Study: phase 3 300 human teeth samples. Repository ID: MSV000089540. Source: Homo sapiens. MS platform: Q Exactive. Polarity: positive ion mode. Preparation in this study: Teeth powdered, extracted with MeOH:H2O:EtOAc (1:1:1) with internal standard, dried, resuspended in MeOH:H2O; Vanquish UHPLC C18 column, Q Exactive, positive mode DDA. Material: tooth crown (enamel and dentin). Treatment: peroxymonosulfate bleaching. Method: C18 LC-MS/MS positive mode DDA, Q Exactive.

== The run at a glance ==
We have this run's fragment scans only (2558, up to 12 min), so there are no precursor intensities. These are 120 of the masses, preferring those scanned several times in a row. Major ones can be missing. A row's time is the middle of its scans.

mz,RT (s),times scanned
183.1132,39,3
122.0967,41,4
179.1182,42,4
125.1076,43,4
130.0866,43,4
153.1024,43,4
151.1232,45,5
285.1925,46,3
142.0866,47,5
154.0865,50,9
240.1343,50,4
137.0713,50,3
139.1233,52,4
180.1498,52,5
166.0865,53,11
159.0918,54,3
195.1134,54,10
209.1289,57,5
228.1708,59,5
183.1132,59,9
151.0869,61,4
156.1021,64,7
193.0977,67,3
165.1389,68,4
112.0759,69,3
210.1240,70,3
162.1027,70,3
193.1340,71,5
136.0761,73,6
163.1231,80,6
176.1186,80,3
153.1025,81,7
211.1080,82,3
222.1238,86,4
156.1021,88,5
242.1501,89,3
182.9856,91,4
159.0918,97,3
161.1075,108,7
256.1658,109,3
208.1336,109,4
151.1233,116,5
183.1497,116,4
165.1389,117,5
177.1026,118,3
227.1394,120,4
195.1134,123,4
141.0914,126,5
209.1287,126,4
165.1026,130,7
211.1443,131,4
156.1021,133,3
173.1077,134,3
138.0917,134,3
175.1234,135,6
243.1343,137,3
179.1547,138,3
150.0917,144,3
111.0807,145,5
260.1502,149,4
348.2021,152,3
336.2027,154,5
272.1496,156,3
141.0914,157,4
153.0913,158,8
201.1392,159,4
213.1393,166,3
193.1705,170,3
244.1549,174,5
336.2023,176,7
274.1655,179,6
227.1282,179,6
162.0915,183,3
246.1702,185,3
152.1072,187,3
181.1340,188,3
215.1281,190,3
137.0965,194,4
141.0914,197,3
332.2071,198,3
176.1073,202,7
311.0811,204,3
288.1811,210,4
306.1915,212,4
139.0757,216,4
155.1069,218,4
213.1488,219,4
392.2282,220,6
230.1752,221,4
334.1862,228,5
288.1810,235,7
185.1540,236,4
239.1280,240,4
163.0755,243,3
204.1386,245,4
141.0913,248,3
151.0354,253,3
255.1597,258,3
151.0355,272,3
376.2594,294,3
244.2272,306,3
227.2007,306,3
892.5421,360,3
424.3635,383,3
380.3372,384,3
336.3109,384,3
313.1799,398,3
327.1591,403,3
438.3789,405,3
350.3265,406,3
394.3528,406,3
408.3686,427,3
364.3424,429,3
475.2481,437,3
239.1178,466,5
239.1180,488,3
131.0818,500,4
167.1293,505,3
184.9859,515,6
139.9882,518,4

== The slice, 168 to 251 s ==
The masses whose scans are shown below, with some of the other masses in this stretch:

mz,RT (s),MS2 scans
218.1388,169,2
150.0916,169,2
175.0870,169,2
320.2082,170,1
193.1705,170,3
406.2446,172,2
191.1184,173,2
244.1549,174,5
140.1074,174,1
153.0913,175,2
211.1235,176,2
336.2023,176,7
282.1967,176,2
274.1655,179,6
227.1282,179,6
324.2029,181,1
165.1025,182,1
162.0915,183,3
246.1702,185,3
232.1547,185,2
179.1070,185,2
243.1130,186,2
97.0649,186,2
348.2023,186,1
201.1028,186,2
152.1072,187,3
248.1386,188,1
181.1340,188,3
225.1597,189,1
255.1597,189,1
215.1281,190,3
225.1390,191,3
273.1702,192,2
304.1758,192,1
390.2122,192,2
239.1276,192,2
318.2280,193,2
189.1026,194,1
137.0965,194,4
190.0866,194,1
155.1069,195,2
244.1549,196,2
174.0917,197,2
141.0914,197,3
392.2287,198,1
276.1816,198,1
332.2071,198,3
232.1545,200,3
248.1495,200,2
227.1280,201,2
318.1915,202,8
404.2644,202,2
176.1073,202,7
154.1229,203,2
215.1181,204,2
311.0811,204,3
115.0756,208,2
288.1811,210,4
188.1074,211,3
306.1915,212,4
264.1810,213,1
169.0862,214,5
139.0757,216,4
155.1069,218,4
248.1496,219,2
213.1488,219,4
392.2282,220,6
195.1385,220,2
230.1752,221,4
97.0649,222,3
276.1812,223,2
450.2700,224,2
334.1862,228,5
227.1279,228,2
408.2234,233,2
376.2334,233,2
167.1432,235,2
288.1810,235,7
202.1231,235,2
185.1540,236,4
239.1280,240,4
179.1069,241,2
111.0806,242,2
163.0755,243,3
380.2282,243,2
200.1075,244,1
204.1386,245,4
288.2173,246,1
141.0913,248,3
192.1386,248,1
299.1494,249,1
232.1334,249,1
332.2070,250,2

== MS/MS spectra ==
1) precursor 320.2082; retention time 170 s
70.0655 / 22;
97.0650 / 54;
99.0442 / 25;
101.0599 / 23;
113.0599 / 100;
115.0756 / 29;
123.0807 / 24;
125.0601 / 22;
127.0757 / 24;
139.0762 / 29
Ion formula probably C15H30NO6+. Estimated probability 0.75.
Peak assignments: 97.0650 = C6H9O+; 99.0442 = C5H7O2+; 101.0599 = C5H9O2+; 113.0599 = C6H9O2+; 115.0756 = C6H11O2+; 125.0601 = C7H9O2+; 127.0757 = C7H11O2+; 139.0762 = C8H11O2+

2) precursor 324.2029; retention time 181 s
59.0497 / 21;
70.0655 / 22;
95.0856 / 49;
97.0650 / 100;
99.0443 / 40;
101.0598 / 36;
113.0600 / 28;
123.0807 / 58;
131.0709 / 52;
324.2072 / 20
Composition C14H30NO7+; not identified further. Estimated probability 0.98.
Peak assignments: 59.0497 = C3H7O+; 95.0856 = C7H11+; 97.0650 = C6H9O+; 99.0443 = C5H7O2+; 101.0598 = C5H9O2+; 113.0600 = C6H9O2+; 131.0709 = C6H11O3+

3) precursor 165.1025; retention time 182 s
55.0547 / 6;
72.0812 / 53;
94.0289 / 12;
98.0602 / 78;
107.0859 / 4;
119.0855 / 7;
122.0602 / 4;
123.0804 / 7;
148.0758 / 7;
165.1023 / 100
Likely formula C9H12N2O ([M+H]+, ion C9H13N2O+). Estimated probability 0.88.
Chance of each structure for C9H12N2O [M+H]+: pyrrolidin-1-yl(1H-pyrrol-2-yl)methanone, O=C(c1ccc[nH]1)N1CCCC1 (0.13); 3-(dimethylamino)-1-(1H-pyrrol-2-yl)prop-2-en-1-one, CN(C)C=CC(=O)c1ccc[nH]1 (0.05); not listed (0.82)
Peak assignments: 55.0547 = C4H7+; 72.0812 = C4H10N+; 94.0289 = C5H4NO+; 98.0602 = C5H8NO+; 107.0859 = C8H11+; 122.0602 = C7H8NO+; 148.0758 = C9H10NO+; 165.1023 = C9H13N2O+ (precursor)

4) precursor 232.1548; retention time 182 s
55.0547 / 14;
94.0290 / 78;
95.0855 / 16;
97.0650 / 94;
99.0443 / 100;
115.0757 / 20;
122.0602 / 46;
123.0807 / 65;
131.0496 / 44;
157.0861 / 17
Composition C11H22NO4+; not identified further. Estimated probability 1.00.
Peak assignments: 55.0547 = C4H7+; 95.0855 = C7H11+; 97.0650 = C6H9O+; 99.0443 = C5H7O2+; 115.0757 = C6H11O2+; 157.0861 = C8H13O3+

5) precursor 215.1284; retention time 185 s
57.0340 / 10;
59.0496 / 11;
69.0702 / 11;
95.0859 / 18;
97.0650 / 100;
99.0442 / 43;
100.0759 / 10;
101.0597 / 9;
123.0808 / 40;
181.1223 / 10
Likely formula C11H18O4 ([M+H]+, ion C11H19O4+). Estimated probability 0.93.
Peak assignments: 57.0340 = C3H5O+; 59.0496 = C3H7O+; 69.0702 = C5H9+; 95.0859 = C7H11+; 97.0650 = C6H9O+; 99.0442 = C5H7O2+; 101.0597 = C5H9O2+

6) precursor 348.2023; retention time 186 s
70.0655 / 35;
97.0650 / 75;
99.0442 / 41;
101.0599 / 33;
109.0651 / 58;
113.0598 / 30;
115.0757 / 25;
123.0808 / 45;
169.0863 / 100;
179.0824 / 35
Composition C16H30NO7+; not identified further. Estimated probability 0.98.
Peak assignments: 97.0650 = C6H9O+; 99.0442 = C5H7O2+; 101.0599 = C5H9O2+; 109.0651 = C7H9O+; 113.0598 = C6H9O2+; 115.0757 = C6H11O2+; 169.0863 = C9H13O3+

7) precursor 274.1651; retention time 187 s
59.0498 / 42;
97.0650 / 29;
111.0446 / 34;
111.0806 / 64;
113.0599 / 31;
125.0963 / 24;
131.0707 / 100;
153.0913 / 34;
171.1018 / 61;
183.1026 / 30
Composition C13H24NO5+; not identified further. Estimated probability 1.00.
Peak assignments: 59.0498 = C3H7O+; 97.0650 = C6H9O+; 111.0446 = C6H7O2+; 111.0806 = C7H11O+; 113.0599 = C6H9O2+; 125.0963 = C8H13O+; 131.0707 = C6H11O3+; 153.0913 = C9H13O2+; 171.1018 = C9H15O3+; 183.1026 = C10H15O3+

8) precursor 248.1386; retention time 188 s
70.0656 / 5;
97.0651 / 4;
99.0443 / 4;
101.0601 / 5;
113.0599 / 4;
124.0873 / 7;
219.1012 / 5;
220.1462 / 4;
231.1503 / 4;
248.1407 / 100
Fragments with one fitting formula: 124.0873 C6H10N3+, 113.0599 C6H9O2+, 101.0601 C5H9O2+, 99.0443 C5H7O2+, 97.0651 C6H9O+, 70.0656 C4H8N+.

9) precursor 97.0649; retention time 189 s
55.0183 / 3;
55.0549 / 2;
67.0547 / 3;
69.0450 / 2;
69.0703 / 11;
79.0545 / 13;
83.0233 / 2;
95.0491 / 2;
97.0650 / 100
Composition C6H9O+; not identified further. Estimated probability 1.00.
Peak assignments: 55.0183 = C3H3O+; 55.0549 = C4H7+; 67.0547 = C5H7+; 69.0703 = C5H9+; 79.0545 = C6H7+; 97.0650 = C6H9O+ (precursor)

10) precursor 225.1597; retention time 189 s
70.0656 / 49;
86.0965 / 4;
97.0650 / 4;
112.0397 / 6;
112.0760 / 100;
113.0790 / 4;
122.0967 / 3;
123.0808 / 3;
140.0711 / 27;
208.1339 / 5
Composition C12H21N2O2+; not identified further. Estimated probability 0.99. Likely class: Carboxylic acids and derivatives.
Peak assignments: 70.0656 = C4H8N+; 97.0650 = C6H9O+; 112.0397 = C5H6NO2+; 112.0760 = C6H10NO+; 140.0711 = C7H10NO2+; 208.1339 = C12H18NO2+

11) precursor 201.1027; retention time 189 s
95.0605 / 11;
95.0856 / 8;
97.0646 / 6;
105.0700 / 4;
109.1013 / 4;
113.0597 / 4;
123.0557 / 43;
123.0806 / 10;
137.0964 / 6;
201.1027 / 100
Likely formula C12H12N2O ([M+H]+, ion C12H13N2O+). Estimated probability 0.81.
Peak assignments: 95.0605 = C5H7N2+; 97.0646 = C6H9O+; 105.0700 = C8H9+; 123.0557 = C6H7N2O+; 201.1027 = C12H13N2O+ (precursor)

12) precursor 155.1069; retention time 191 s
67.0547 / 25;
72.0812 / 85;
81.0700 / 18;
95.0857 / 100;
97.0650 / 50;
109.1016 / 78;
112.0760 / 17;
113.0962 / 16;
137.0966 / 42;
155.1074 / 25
Composition C9H15O2+; not identified further. Estimated probability 1.00.
Peak assignments: 67.0547 = C5H7+; 81.0700 = C6H9+; 95.0857 = C7H11+; 97.0650 = C6H9O+; 109.1016 = C8H13+; 113.0962 = C7H13O+; 137.0966 = C9H13O+; 155.1074 = C9H15O2+ (precursor)

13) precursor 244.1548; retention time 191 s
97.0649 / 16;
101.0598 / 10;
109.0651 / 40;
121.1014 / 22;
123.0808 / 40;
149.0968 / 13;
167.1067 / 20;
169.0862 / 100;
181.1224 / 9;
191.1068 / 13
Likely formula C12H18O4 ([M+NH4]+, ion C12H22NO4+). Estimated probability 0.97.
Peak assignments: 97.0649 = C6H9O+; 101.0598 = C5H9O2+; 109.0651 = C7H9O+; 121.1014 = C9H13+; 149.0968 = C10H13O+; 167.1067 = C10H15O2+; 169.0862 = C9H13O3+; 181.1224 = C11H17O2+; 191.1068 = C12H15O2+

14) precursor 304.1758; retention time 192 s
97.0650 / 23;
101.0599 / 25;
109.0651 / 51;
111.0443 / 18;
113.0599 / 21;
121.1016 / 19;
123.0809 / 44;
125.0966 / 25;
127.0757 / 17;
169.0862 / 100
Likely formula C14H22O6 ([M+NH4]+, ion C14H26NO6+). Estimated probability 0.97.
Peak assignments: 97.0650 = C6H9O+; 101.0599 = C5H9O2+; 109.0651 = C7H9O+; 111.0443 = C6H7O2+; 113.0599 = C6H9O2+; 121.1016 = C9H13+; 125.0966 = C8H13O+; 127.0757 = C7H11O2+; 169.0862 = C9H13O3+

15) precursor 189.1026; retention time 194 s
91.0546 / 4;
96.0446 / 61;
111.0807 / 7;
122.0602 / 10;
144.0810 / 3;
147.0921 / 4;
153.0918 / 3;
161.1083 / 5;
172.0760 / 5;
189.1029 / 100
Likely formula C11H12N2O ([M+H]+, ion C11H13N2O+). Estimated probability 0.75.
Peak assignments: 91.0546 = C7H7+; 96.0446 = C5H6NO+; 111.0807 = C7H11O+; 122.0602 = C7H8NO+; 144.0810 = C10H10N+; 147.0921 = C9H11N2+; 161.1083 = C10H13N2+; 172.0760 = C11H10NO+; 189.1029 = C11H13N2O+ (precursor)

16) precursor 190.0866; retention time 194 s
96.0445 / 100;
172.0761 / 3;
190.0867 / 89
Composition C11H12NO2+; not identified further. Estimated probability 0.97.
Peak assignments: 96.0445 = C5H6NO+; 190.0867 = C11H12NO2+ (precursor)

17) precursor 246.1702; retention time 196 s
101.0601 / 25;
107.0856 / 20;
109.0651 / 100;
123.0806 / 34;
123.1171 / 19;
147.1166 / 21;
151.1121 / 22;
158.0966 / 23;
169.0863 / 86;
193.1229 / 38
Composition C12H24NO4+; not identified further. Estimated probability 1.00.
Peak assignments: 101.0601 = C5H9O2+; 107.0856 = C8H11+; 109.0651 = C7H9O+; 123.1171 = C9H15+; 147.1166 = C11H15+; 151.1121 = C10H15O+; 158.0966 = C11H12N+; 169.0863 = C9H13O3+; 193.1229 = C12H17O2+

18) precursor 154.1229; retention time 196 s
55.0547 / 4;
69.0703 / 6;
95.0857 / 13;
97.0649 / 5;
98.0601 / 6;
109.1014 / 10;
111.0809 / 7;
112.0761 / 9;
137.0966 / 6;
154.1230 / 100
Composition C9H16NO+; not identified further. Estimated probability 1.00.
Peak assignments: 55.0547 = C4H7+; 69.0703 = C5H9+; 95.0857 = C7H11+; 97.0649 = C6H9O+; 98.0601 = C5H8NO+; 109.1014 = C8H13+; 111.0809 = C7H11O+; 112.0761 = C6H10NO+; 137.0966 = C9H13O+; 154.1230 = C9H16NO+ (precursor)

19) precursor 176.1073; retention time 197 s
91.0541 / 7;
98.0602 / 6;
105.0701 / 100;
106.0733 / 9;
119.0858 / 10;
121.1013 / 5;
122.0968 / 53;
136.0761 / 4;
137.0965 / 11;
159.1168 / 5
Likely formula C11H13NO ([M+H]+, ion C11H14NO+). Estimated probability 0.95.
Chance of each structure for C11H13NO [M+H]+: C3 1 N-Acyl 2-phenylethylamine, C=CC(=O)NCCc1ccccc1 (0.13); not listed (0.87)
Peak assignments: 91.0541 = C7H7+; 98.0602 = C5H8NO+; 105.0701 = C8H9+; 119.0858 = C9H11+; 121.1013 = C9H13+; 122.0968 = C8H12N+; 136.0761 = C8H10NO+; 137.0965 = C9H13O+

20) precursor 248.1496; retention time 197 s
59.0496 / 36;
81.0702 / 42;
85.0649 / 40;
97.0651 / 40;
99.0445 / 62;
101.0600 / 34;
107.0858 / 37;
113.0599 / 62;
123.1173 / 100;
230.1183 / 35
Composition C11H22NO5+; not identified further. Estimated probability 0.98.
Peak assignments: 59.0496 = C3H7O+; 81.0702 = C6H9+; 85.0649 = C5H9O+; 97.0651 = C6H9O+; 99.0445 = C5H7O2+; 101.0600 = C5H9O2+; 107.0858 = C8H11+; 113.0599 = C6H9O2+; 123.1173 = C9H15+

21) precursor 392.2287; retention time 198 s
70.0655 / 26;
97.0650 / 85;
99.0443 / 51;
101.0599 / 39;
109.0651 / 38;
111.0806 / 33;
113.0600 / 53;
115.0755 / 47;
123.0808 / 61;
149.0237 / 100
Composition C18H34NO8+; not identified further. Estimated probability 0.98.
Peak assignments: 97.0650 = C6H9O+; 99.0443 = C5H7O2+; 101.0599 = C5H9O2+; 109.0651 = C7H9O+; 111.0806 = C7H11O+; 113.0600 = C6H9O2+; 115.0755 = C6H11O2+; 149.0237 = C8H5O3+

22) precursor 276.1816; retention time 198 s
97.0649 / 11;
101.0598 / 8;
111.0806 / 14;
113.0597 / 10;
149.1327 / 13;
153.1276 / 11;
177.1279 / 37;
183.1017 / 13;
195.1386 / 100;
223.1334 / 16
Likely formula C13H22O5 ([M+NH4]+, ion C13H26NO5+). Estimated probability 0.95.
Peak assignments: 97.0649 = C6H9O+; 101.0598 = C5H9O2+; 111.0806 = C7H11O+; 113.0597 = C6H9O2+; 149.1327 = C11H17+; 153.1276 = C10H17O+; 177.1279 = C12H17O+; 183.1017 = C10H15O3+; 195.1386 = C12H19O2+; 223.1334 = C13H19O3+

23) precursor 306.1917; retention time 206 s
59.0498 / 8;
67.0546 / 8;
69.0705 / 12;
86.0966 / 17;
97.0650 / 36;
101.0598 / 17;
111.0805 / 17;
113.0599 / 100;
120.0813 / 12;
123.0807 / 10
Likely formula C14H24O6 ([M+NH4]+, ion C14H28NO6+). Estimated probability 0.96.
Peak assignments: 59.0498 = C3H7O+; 67.0546 = C5H7+; 69.0705 = C5H9+; 97.0650 = C6H9O+; 101.0598 = C5H9O2+; 111.0805 = C7H11O+; 113.0599 = C6H9O2+

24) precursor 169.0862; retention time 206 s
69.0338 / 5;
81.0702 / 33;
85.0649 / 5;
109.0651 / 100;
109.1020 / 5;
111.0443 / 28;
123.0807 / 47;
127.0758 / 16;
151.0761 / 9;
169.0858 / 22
Composition C9H13O3+; not identified further. Estimated probability 1.00.
Peak assignments: 69.0338 = C4H5O+; 81.0702 = C6H9+; 85.0649 = C5H9O+; 109.0651 = C7H9O+; 111.0443 = C6H7O2+; 127.0758 = C7H11O2+; 151.0761 = C9H11O2+; 169.0858 = C9H13O3+ (precursor)

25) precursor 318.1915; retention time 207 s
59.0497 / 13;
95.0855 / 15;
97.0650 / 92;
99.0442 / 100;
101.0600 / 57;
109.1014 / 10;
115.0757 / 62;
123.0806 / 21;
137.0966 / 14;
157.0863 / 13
Composition C15H28NO6+; not identified further. Estimated probability 0.98.
Peak assignments: 59.0497 = C3H7O+; 95.0855 = C7H11+; 97.0650 = C6H9O+; 99.0442 = C5H7O2+; 101.0600 = C5H9O2+; 109.1014 = C8H13+; 115.0757 = C6H11O2+; 137.0966 = C9H13O+; 157.0863 = C8H13O3+

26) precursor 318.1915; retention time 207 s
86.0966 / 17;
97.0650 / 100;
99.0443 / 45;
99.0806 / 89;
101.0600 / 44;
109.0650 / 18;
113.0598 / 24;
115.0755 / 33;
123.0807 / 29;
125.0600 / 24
Likely formula C15H24O6 ([M+NH4]+, ion C15H28NO6+). Estimated probability 0.93.
Peak assignments: 97.0650 = C6H9O+; 99.0443 = C5H7O2+; 99.0806 = C6H11O+; 101.0600 = C5H9O2+; 109.0650 = C7H9O+; 113.0598 = C6H9O2+; 115.0755 = C6H11O2+; 125.0600 = C7H9O2+

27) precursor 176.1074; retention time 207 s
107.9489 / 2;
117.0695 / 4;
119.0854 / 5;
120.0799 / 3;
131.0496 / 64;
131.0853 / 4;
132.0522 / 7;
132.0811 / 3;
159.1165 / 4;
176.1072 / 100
Composition C11H14NO+; not identified further. Estimated probability 1.00.
Peak assignments: 117.0695 = C9H9+; 119.0854 = C9H11+; 131.0496 = C9H7O+; 131.0853 = C10H11+; 132.0811 = C9H10N+; 176.1072 = C11H14NO+ (precursor)

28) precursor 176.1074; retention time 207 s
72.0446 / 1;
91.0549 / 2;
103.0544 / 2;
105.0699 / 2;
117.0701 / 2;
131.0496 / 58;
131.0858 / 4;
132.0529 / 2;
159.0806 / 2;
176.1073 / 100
Composition C11H14NO+; not identified further. Estimated probability 1.00.
Peak assignments: 103.0544 = C8H7+; 117.0701 = C9H9+; 131.0496 = C9H7O+; 131.0858 = C10H11+; 176.1073 = C11H14NO+ (precursor)

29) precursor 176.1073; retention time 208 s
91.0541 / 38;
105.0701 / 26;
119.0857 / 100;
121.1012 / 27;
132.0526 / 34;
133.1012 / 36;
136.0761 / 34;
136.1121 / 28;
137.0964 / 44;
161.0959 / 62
Composition C11H14NO+; not identified further. Estimated probability 0.98.
Peak assignments: 91.0541 = C7H7+; 105.0701 = C8H9+; 119.0857 = C9H11+; 121.1012 = C9H13+; 133.1012 = C10H13+; 136.0761 = C8H10NO+; 137.0964 = C9H13O+

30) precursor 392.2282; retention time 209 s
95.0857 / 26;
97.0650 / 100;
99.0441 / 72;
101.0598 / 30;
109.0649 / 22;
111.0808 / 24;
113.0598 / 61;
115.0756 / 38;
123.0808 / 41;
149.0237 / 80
Likely formula C18H30O8 ([M+NH4]+, ion C18H34NO8+). Estimated probability 0.91.
Chance of each structure for C18H30O8 [M+NH4]+: CC(OCC1CO1)C(OCC1CO1)C(OCC1CO1)C(C)OCC1CO1 (0.19); CC1OC(C2OC(C)C3OC(C)(C)OC3C2O)C(O)C2OC(C)(C)OC12 (0.08); C(OCC(COCC1CO1)C(COCC1CO1)COCC1CO1)C1CO1 (0.05); not listed (0.68)
Peak assignments: 95.0857 = C7H11+; 97.0650 = C6H9O+; 99.0441 = C5H7O2+; 101.0598 = C5H9O2+; 109.0649 = C7H9O+; 111.0808 = C7H11O+; 113.0598 = C6H9O2+; 115.0756 = C6H11O2+; 149.0237 = C8H5O3+

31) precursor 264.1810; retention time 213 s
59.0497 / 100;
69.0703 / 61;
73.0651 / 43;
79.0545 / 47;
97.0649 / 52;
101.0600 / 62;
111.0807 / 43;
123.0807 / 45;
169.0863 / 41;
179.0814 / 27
Ion formula probably C12H26NO5+. Estimated probability 0.57.
Chance of each structure for C12H22O5 [M+NH4]+: CC1CCCC2(O1)OC(CCO)CC(O)C2O (0.13); not listed (0.87)
Peak assignments: 59.0497 = C3H7O+; 69.0703 = C5H9+; 73.0651 = C4H9O+; 79.0545 = C6H7+; 97.0649 = C6H9O+; 101.0600 = C5H9O2+; 111.0807 = C7H11O+; 169.0863 = C9H13O3+

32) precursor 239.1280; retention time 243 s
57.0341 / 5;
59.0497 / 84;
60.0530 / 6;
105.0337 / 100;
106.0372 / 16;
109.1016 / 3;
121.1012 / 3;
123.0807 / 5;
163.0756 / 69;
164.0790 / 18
Likely formula C13H18O4 ([M+H]+, ion C13H19O4+). Estimated probability 0.96.
Chance of each structure for C13H18O4 [M+H]+: 2-[2-(2-methoxyethoxy)ethoxy]-1-phenylethanone, COCCOCCOCC(=O)c1ccccc1 (0.14); 1-(2-hydroxypropoxy)propan-2-yl benzoate, CC(O)COCC(C)OC(=O)c1ccccc1 (0.09); not listed (0.77)
Peak assignments: 57.0341 = C3H5O+; 59.0497 = C3H7O+; 105.0337 = C7H5O+; 163.0756 = C10H11O2+

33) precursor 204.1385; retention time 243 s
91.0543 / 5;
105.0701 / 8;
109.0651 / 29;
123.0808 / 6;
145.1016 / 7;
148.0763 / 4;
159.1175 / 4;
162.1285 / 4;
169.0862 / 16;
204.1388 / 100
Composition C13H18NO+; not identified further. Estimated probability 0.99.
Peak assignments: 91.0543 = C7H7+; 105.0701 = C8H9+; 109.0651 = C7H9O+; 145.1016 = C11H13+; 148.0763 = C9H10NO+; 159.1175 = C12H15+; 162.1285 = C11H16N+; 204.1388 = C13H18NO+ (precursor)

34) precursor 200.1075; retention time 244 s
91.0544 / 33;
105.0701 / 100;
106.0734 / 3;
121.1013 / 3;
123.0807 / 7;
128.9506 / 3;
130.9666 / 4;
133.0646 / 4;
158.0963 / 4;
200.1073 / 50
Composition C13H14NO+; not identified further. Estimated probability 1.00.
Peak assignments: 91.0544 = C7H7+; 105.0701 = C8H9+; 133.0646 = C9H9O+; 158.0963 = C11H12N+; 200.1073 = C13H14NO+ (precursor)

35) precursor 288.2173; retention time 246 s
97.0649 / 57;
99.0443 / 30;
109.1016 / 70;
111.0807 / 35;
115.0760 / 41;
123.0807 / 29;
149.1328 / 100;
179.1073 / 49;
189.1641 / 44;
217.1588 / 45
Likely formula C15H26O4 ([M+NH4]+, ion C15H30NO4+). Estimated probability 0.95.
Peak assignments: 97.0649 = C6H9O+; 99.0443 = C5H7O2+; 109.1016 = C8H13+; 111.0807 = C7H11O+; 115.0760 = C6H11O2+; 149.1328 = C11H17+; 189.1641 = C14H21+; 217.1588 = C15H21O+

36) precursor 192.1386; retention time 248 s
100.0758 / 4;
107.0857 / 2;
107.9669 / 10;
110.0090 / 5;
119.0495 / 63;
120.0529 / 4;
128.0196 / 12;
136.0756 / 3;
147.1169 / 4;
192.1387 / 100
Composition C12H18NO+; not identified further. Estimated probability 1.00.
Peak assignments: 100.0758 = C5H10NO+; 119.0495 = C8H7O+; 136.0756 = C8H10NO+; 147.1169 = C11H15+; 192.1387 = C12H18NO+ (precursor)

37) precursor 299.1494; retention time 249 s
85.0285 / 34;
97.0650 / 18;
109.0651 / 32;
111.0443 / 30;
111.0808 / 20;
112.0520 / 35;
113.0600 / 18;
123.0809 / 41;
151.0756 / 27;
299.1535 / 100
Formula candidates: C15H23O6+, score 0.89. If right, neutral C15H22O6, [M+H]+. If C15H23O6+: fragments: 151.0756 C9H11O2+, 113.0600 C6H9O2+, 111.0808 C7H11O+, 111.0443 C6H7O2+, 109.0651 C7H9O+, 97.0650 C6H9O+, 85.0285 C4H5O2+.

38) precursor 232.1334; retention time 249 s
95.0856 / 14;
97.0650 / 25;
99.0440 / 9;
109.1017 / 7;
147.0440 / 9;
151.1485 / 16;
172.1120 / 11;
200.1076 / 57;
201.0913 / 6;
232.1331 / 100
Likely formula C14H17NO2 ([M+H]+, ion C14H18NO2+). Estimated probability 0.72.
Peak assignments: 95.0856 = C7H11+; 97.0650 = C6H9O+; 99.0440 = C5H7O2+; 109.1017 = C8H13+; 147.0440 = C9H7O2+; 172.1120 = C12H14N+; 200.1076 = C13H14NO+; 201.0913 = C13H13O2+; 232.1331 = C14H18NO2+ (precursor)

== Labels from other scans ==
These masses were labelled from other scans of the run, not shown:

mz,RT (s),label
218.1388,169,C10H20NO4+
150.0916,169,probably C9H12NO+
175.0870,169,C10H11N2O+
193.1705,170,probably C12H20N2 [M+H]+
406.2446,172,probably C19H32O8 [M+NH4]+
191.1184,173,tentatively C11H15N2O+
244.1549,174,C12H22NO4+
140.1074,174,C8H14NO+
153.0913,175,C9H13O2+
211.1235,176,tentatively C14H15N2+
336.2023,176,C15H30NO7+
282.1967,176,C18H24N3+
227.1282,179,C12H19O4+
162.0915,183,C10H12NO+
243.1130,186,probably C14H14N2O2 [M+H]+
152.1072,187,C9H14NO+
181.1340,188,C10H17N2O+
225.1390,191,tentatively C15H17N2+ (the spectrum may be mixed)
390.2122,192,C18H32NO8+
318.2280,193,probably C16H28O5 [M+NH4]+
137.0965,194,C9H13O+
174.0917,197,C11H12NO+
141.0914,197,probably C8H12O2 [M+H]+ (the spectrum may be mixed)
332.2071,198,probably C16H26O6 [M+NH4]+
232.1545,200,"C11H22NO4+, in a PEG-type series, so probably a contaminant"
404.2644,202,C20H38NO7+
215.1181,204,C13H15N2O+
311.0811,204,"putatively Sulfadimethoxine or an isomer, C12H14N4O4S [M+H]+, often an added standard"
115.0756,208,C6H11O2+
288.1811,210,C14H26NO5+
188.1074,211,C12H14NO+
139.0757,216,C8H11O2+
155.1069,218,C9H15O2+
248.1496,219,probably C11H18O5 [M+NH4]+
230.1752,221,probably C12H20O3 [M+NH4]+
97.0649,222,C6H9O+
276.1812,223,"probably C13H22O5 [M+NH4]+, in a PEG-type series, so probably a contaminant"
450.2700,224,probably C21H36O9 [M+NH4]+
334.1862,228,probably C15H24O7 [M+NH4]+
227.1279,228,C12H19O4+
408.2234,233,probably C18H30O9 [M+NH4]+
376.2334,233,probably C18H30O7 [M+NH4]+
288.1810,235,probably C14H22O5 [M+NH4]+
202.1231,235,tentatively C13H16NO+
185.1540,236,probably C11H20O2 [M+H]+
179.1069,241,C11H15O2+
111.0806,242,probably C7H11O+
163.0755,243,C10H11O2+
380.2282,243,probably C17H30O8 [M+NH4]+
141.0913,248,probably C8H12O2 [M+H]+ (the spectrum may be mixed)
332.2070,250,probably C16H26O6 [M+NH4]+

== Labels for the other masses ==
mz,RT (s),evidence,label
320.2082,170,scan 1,tentatively C15H30NO6+
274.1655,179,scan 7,C13H24NO5+
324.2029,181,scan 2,C14H30NO7+
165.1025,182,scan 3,probably C9H12N2O [M+H]+
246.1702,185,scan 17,C12H24NO4+
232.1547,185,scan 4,"C11H22NO4+, in a PEG-type series, so probably a contaminant"
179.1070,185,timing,probably [M+H-2H2O]+ of the molecule that gives 215.1281 (C11H18O4)
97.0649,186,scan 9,C6H9O+
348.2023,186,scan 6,C16H30NO7+
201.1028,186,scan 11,probably C12H12N2O [M+H]+
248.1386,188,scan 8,no label
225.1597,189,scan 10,C12H21N2O2+
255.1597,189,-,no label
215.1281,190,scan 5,probably C11H18O4 [M+H]+
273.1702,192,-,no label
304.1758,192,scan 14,probably C14H22O6 [M+NH4]+
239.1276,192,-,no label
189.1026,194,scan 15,probably C11H12N2O [M+H]+
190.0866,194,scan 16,C11H12NO2+
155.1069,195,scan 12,C9H15O2+
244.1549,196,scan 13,probably C12H18O4 [M+NH4]+
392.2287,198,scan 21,C18H34NO8+
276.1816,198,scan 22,"probably C13H22O5 [M+NH4]+, in a PEG-type series, so probably a contaminant"
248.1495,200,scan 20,C11H22NO5+
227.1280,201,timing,probably [M+H]+ of the molecule that gives 244.1549 (C12H18O4)
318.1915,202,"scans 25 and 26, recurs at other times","probably C15H24O6 [M+NH4]+ (perhaps background, or a peak's tail)"
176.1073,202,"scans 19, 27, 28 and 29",probably C11H13NO [M+H]+
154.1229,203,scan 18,C9H16NO+
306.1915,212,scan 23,probably C14H24O6 [M+NH4]+
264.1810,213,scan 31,tentatively C12H26NO5+
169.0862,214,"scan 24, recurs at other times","C9H13O3+ (perhaps background, or a peak's tail)"
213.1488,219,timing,probably [M+H]+ of the molecule that gives 230.1752 (C12H20O3)
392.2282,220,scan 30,probably C18H30O8 [M+NH4]+
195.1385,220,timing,probably [M+H-H2O]+ of the molecule that gives 230.1752 (C12H20O3)
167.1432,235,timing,probably [M+H-H2O]+ of the molecule that gives 185.1540 (C11H20O2)
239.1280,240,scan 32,probably C13H18O4 [M+H]+
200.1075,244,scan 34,C13H14NO+
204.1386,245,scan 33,C13H18NO+
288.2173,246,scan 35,probably C15H26O4 [M+NH4]+
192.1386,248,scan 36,C12H18NO+
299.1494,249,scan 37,no label
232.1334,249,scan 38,probably C14H17NO2 [M+H]+

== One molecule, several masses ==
- At 190 s, 2 masses probably come from one molecule, C11H18O4: 215.1281 [M+H]+ and 179.1070 [M+H-2H2O]+.
- At 196 s, 2 masses probably come from one molecule, C12H18O4: 244.1549 [M+NH4]+ and 227.1280 [M+H]+.
- At 221 s, 3 masses probably come from one molecule, C12H20O3: 230.1752 [M+NH4]+, 213.1488 [M+H]+ and 195.1385 [M+H-H2O]+.
- At 236 s, 2 masses probably come from one molecule, C11H20O2: 185.1540 [M+H]+ and 167.1432 [M+H-H2O]+.